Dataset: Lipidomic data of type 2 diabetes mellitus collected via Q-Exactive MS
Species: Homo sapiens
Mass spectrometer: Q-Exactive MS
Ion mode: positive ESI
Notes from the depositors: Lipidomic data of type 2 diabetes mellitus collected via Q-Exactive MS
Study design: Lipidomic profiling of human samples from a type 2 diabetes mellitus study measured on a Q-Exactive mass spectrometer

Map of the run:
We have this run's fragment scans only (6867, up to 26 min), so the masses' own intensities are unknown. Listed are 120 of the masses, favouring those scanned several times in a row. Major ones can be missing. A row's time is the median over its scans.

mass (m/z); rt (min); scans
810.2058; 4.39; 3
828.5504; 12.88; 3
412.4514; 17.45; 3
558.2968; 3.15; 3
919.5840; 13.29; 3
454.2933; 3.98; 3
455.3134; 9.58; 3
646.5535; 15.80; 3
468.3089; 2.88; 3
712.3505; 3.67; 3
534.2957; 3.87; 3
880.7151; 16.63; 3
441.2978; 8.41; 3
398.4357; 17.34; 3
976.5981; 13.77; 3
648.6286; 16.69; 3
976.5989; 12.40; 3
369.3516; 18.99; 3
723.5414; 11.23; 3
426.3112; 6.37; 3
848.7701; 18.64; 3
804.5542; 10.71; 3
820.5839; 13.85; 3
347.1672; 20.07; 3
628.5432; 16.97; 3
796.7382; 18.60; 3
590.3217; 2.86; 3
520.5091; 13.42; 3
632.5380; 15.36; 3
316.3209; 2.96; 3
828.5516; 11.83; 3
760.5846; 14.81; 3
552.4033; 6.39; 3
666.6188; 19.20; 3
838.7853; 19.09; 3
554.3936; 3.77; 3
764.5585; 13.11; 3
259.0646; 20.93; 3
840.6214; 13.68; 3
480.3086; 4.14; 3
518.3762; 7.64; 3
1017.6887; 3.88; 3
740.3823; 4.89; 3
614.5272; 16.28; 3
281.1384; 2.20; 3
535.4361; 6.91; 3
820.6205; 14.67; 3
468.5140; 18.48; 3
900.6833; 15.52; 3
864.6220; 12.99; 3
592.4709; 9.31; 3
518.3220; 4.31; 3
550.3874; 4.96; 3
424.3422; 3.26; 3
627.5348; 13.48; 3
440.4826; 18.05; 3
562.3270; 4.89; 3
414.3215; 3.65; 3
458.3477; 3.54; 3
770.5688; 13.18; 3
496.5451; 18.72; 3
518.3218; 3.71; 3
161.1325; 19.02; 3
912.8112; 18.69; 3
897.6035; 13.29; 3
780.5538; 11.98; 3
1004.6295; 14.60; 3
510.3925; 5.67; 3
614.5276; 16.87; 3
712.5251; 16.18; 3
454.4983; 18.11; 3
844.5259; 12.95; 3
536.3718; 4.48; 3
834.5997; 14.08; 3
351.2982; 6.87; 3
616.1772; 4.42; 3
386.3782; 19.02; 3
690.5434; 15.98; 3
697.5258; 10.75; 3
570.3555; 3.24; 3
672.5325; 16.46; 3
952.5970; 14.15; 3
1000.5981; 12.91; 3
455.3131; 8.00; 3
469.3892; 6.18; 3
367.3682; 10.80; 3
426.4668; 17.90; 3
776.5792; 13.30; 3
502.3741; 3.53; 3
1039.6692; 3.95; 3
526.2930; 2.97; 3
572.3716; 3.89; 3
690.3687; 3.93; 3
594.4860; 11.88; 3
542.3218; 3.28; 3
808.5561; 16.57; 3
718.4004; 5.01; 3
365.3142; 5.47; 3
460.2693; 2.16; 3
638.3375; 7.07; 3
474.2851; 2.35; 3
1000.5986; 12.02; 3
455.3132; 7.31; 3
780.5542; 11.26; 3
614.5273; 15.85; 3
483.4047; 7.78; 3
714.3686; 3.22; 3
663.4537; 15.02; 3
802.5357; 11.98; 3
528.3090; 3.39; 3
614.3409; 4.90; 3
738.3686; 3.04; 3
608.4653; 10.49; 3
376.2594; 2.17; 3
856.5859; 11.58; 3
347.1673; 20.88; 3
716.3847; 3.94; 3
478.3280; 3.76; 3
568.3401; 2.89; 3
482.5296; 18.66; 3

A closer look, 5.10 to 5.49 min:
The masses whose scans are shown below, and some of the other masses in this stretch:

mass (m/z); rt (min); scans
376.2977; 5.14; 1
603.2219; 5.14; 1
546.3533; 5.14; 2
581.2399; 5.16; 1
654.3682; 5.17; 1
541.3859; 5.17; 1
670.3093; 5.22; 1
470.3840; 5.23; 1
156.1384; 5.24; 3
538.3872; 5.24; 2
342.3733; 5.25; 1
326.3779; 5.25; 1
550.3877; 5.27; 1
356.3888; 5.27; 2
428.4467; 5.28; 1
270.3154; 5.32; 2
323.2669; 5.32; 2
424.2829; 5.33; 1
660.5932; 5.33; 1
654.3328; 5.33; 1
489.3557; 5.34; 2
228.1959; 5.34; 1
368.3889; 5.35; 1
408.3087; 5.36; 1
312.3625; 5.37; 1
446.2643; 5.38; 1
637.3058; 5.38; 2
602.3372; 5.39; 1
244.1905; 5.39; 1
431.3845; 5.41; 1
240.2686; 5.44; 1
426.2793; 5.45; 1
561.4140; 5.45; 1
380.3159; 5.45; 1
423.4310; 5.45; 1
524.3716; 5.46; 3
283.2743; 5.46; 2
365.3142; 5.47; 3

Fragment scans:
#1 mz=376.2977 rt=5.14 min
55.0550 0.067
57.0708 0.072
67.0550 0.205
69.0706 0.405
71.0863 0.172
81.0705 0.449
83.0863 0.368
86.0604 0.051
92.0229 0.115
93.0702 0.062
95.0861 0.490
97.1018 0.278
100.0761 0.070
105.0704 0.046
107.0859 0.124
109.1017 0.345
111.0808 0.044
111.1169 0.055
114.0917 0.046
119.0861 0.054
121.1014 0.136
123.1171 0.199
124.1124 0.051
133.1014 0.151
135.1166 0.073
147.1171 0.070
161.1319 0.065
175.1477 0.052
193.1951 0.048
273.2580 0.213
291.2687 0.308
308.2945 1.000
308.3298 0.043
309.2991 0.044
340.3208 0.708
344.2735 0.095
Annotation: Tentative composition C22H43KNO+. This ion alone may not settle the call. Confidence 0.59.
Peak assignments: 55.0550 C4H7+; 57.0708 C4H9+; 67.0550 C5H7+; 69.0706 C5H9+; 71.0863 C5H11+; 81.0705 C6H9+; 83.0863 C6H11+; 86.0604 C4H8NO+; 93.0702 C7H9+; 95.0861 C7H11+; 97.1018 C7H13+; 100.0761 C5H10NO+; 105.0704 C8H9+; 107.0859 C8H11+; 109.1017 C8H13+; 111.0808 C7H11O+; 111.1169 C8H15+; 114.0917 C6H12NO+; 119.0861 C9H11+; 121.1014 C9H13+; 123.1171 C9H15+; 124.1124 C8H14N+; 133.1014 C10H13+; 135.1166 C10H15+; 147.1171 C11H15+; 193.1951 C14H25+; 273.2580 C20H33+; 291.2687 C20H35O+; 344.2735 C21H39KN+

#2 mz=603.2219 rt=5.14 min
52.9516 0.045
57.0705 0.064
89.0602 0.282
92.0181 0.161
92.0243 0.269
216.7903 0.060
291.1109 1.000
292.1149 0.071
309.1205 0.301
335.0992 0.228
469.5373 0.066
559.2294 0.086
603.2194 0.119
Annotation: Tentative composition C33H32N4NaO6+. This ion alone may not settle the call. Confidence 0.73.
Peak assignments: 57.0705 C4H9+; 92.0243 C4H2N3+; 291.1109 C16H16N2NaO2+; 309.1205 C13H17N4O5+; 335.0992 C14H15N4O6+; 603.2194 C33H32N4NaO6+ (precursor)

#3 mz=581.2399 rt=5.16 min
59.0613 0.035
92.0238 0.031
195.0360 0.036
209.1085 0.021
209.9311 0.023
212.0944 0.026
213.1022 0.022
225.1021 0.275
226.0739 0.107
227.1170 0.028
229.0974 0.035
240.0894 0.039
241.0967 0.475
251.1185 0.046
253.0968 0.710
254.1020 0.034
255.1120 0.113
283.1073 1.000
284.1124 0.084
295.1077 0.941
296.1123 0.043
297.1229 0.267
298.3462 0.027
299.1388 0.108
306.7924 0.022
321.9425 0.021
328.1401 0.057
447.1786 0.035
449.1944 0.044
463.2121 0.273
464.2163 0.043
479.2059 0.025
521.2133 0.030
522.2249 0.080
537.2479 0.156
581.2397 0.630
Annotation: Tentative composition C33H33N4O6+.

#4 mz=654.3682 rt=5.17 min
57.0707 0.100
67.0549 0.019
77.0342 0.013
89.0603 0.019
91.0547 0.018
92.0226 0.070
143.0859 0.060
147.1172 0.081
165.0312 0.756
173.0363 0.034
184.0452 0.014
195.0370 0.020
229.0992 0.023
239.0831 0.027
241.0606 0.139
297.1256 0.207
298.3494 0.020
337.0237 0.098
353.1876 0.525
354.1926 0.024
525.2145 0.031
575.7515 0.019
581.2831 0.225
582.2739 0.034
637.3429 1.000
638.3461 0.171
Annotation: Losses from the precursor: NH3 to 637.3429. Small ions: 147.1172 C11H15+, 143.0859 C11H11+.

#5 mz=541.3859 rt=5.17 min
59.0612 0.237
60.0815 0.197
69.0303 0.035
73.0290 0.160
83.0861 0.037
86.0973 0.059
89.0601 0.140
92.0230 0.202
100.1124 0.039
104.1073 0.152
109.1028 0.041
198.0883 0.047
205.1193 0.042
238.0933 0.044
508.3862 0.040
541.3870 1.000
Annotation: Small ions: 104.1073 C5H14NO+, 100.1124 C6H14N+, 89.0601 C4H9O2+, 83.0861 C6H11+, 73.0290 C3H5O2+, 60.0815 C3H10N+.

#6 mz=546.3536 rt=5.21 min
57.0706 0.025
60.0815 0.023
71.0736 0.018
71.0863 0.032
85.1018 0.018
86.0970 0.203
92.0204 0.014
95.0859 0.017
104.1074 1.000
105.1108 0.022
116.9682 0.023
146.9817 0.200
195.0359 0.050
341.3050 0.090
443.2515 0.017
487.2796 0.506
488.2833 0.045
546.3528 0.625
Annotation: C26H54NNaO7P+; most likely C26H54NO7P as [M+Na]+. No structure assigned. Confidence 0.98.
Peak assignments: 86.0970 C5H12N+; 104.1074 C5H14NO+; 146.9817 C2H5NaO4P+; 546.3528 C26H54NNaO7P+ (precursor)

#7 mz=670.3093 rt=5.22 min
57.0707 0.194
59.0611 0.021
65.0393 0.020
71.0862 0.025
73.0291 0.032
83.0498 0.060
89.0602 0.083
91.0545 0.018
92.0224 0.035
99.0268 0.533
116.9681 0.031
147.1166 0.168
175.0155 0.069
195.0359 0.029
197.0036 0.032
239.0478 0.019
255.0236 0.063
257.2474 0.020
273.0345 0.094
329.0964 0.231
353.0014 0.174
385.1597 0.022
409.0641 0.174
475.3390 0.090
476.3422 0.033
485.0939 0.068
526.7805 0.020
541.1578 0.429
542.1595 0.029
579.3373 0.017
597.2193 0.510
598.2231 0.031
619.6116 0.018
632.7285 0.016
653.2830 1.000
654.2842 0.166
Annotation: Small ions: 89.0602 C4H9O2+, 83.0498 C5H7O+.

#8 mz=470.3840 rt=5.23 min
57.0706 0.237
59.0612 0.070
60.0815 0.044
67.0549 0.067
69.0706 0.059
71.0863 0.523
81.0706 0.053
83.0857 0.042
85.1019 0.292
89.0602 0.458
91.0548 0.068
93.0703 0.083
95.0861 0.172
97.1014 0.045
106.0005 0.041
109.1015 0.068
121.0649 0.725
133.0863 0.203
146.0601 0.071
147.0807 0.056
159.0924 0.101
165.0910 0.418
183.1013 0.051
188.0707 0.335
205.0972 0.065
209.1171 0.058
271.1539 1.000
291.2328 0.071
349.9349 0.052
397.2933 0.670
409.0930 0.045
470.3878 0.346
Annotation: C27H52NO5+; most likely C27H48O5 as [M+NH4]+. No structure assigned. A better scan would help confirm this. Confidence 0.91.
Peak assignments: 57.0706 C4H9+; 67.0549 C5H7+; 69.0706 C5H9+; 71.0863 C5H11+; 81.0706 C6H9+; 83.0857 C6H11+; 85.1019 C6H13+; 91.0548 C7H7+; 93.0703 C7H9+; 95.0861 C7H11+; 97.1014 C7H13+; 109.1015 C8H13+; 121.0649 C8H9O+; 147.0807 C10H11O+; 165.0910 C10H13O2+; 183.1013 C10H15O3+; 209.1171 C12H17O3+; 470.3878 C27H52NO5+ (precursor)

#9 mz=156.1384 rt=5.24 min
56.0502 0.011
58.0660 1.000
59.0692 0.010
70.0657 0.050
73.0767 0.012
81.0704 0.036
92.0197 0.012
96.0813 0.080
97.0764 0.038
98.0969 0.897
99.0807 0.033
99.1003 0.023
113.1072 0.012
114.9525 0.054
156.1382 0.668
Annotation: Tentatively Triacetonamine, CC1(C)CC(=O)CC(C)(C)N1 (C9H17NO, [M+H]+). Confidence 0.66.
Possible structures for C9H17NO [M+H]+ (probability): 0.66 Triacetonamine, CC1(C)CC(=O)CC(C)(C)N1; 0.34 something else
Peak assignments: 58.0660 C3H8N+; 70.0657 C4H8N+; 96.0813 C6H10N+; 98.0969 C6H12N+; 156.1382 C9H18NO+ (precursor)

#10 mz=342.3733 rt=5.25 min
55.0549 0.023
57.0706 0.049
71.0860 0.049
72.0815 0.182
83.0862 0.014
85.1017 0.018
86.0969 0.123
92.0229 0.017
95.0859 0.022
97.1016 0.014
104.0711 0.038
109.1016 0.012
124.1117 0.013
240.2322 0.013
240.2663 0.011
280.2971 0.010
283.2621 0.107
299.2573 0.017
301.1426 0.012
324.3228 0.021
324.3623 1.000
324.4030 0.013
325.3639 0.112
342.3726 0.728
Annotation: C22H48NO+; most likely C22H47NO as [M+H]+. No structure assigned.

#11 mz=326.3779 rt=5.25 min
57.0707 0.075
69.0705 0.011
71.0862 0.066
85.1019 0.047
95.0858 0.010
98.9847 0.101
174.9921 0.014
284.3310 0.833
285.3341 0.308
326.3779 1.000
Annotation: Composition C22H48N+; not identified further.

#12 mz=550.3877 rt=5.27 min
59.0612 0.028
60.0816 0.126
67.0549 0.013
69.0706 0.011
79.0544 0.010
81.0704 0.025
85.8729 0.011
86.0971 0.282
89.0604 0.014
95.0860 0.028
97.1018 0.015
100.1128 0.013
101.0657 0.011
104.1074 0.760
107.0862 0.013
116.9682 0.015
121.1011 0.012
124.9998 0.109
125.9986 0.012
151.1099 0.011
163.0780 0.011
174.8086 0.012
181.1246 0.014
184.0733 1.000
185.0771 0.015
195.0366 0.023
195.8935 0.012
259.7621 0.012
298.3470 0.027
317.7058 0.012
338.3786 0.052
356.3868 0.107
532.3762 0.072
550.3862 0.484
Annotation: lysophosphatidylcholine; LPC 20:1; C28H56NO7P; [M+H]+.
Peak assignments: 60.0816 C3H10N+; 86.0971 C5H12N+; 104.1074 C5H14NO+; 124.9998 C2H6O4P+; 184.0733 C5H15NO4P+; 338.3786 C23H48N+; 550.3862 C28H57NO7P+ (precursor)

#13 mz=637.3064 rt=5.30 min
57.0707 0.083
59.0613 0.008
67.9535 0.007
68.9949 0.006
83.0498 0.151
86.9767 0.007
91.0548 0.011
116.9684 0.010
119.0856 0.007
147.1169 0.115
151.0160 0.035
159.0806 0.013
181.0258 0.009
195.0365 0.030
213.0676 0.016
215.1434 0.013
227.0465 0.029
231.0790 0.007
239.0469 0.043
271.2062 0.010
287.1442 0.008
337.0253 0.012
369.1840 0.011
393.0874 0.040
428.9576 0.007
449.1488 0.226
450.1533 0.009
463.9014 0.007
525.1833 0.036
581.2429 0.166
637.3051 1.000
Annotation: C33H51O8P2+; most likely C33H50O8P2 as [M+H]+. No structure assigned. Confidence 0.76.
Possible structures for C33H50O8P2 [M+H]+ (probability): 0.43 CC(C)(C)c1ccc(OP2(=O)OCC3(CO2)COP(=O)(Oc2ccc(C(C)(C)C)cc2C(C)(C)C)OC3)c(C(C)(C)C)c1; 0.57 something else
Peak assignments: 57.0707 C4H9+; 83.0498 C5H7O+; 91.0548 C7H7+; 147.1169 C11H15+; 151.0160 C4H8O4P+; 159.0806 C11H11O+; 213.0676 C10H14O3P+; 215.1434 C15H19O+; 239.0469 C11H12O4P+; 271.2062 C19H27O+; 337.0253 C11H15O8P2+; 369.1840 C19H30O5P+; 393.0874 C15H23O8P2+; 525.1833 C25H35O8P2+; 581.2429 C29H43O8P2+; 637.3051 C33H51O8P2+ (precursor)

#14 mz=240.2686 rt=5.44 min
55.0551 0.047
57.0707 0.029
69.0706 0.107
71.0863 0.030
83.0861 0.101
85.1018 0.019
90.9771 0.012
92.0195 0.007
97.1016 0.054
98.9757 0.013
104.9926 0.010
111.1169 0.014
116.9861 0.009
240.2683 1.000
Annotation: Composition C16H34N+; not identified further. Confidence 1.00.
Peak assignments: 55.0551 C4H7+; 57.0707 C4H9+; 69.0706 C5H9+; 71.0863 C5H11+; 83.0861 C6H11+; 85.1018 C6H13+; 97.1016 C7H13+; 111.1169 C8H15+; 240.2683 C16H34N+ (precursor)

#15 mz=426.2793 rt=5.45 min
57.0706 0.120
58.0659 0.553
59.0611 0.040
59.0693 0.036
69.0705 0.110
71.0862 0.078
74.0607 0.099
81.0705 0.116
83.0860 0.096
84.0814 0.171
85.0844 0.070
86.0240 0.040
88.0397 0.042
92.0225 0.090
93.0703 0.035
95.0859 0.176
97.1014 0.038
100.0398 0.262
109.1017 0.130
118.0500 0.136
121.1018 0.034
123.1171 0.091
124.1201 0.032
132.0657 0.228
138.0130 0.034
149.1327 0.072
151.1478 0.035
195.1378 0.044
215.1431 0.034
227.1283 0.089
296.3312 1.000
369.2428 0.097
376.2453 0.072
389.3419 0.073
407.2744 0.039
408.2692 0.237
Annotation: Losses from the precursor: H2O to 408.2692. Small ions: 149.1327 C11H17+, 132.0657 C5H10NO3+, 123.1171 C9H15+, 118.0500 C4H8NO3+, 109.1017 C8H13+, 100.0398 C4H6NO2+, 95.0859 C7H11+, 84.0814 C5H10N+, 83.0860 C6H11+, 81.0705 C6H9+, 74.0607 C3H8NO+, 71.0862 C5H11+, 69.0705 C5H9+.

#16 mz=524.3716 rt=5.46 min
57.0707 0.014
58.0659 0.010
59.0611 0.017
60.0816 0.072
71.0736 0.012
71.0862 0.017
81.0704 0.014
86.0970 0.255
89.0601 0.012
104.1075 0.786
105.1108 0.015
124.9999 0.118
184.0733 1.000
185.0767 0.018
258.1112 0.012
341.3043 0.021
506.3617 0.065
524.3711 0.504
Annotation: Fragments are those of a lysophosphatidylcholine. Mass fits LPC 18:0, C26H54NO7P, as [M+H]+. The spectrum gives chain length, not branching or attachment site.
Peak assignments: 60.0816 C3H10N+; 86.0970 C5H12N+; 104.1075 C5H14NO+; 124.9999 C2H6O4P+; 184.0733 C5H15NO4P+; 506.3617 C26H53NO6P+; 524.3711 C26H55NO7P+ (precursor)

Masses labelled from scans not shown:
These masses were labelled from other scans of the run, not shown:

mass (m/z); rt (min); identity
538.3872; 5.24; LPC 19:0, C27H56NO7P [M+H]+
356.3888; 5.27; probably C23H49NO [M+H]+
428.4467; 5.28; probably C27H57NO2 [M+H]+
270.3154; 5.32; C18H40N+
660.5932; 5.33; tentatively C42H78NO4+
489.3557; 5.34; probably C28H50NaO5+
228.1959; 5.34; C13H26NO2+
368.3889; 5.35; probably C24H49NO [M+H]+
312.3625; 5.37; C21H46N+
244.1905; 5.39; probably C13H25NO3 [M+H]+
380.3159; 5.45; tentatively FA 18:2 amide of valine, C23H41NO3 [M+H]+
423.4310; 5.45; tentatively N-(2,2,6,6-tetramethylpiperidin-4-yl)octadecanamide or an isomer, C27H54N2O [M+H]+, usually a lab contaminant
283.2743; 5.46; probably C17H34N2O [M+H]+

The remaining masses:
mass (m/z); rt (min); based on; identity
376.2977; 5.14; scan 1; tentatively C22H43KNO+
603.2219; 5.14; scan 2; tentatively C33H32N4NaO6+
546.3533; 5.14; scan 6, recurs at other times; probably C26H54NO7P [M+Na]+ (perhaps background, or a peak's tail)
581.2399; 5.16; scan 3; tentatively C33H33N4O6+
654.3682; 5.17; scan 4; unknown
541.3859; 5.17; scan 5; unknown
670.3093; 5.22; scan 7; unknown
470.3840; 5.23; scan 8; probably C27H48O5 [M+NH4]+
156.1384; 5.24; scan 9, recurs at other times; tentatively Triacetonamine, C9H17NO [M+H]+, usually a lab contaminant (perhaps background, or a peak's tail)
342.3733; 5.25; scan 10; probably C22H47NO [M+H]+
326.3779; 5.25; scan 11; probably C22H48N+
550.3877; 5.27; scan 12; LPC 20:1, C28H56NO7P [M+H]+
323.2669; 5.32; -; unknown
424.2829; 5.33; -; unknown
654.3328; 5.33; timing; probably [M+NH4]+ of the molecule that gives 637.3058 (C33H50O8P2)
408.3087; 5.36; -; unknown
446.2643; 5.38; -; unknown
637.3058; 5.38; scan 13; probably C33H50O8P2 [M+H]+
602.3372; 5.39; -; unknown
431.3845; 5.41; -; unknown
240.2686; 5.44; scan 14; C16H34N+
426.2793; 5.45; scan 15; unknown
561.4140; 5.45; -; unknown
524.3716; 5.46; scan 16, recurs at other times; LPC 18:0, C26H54NO7P [M+H]+ (perhaps background, or a peak's tail)
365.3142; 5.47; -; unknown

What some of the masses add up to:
- At 5.38 min, 2 masses probably come from one molecule, C33H50O8P2: 637.3058 [M+H]+ and 654.3328 [M+NH4]+.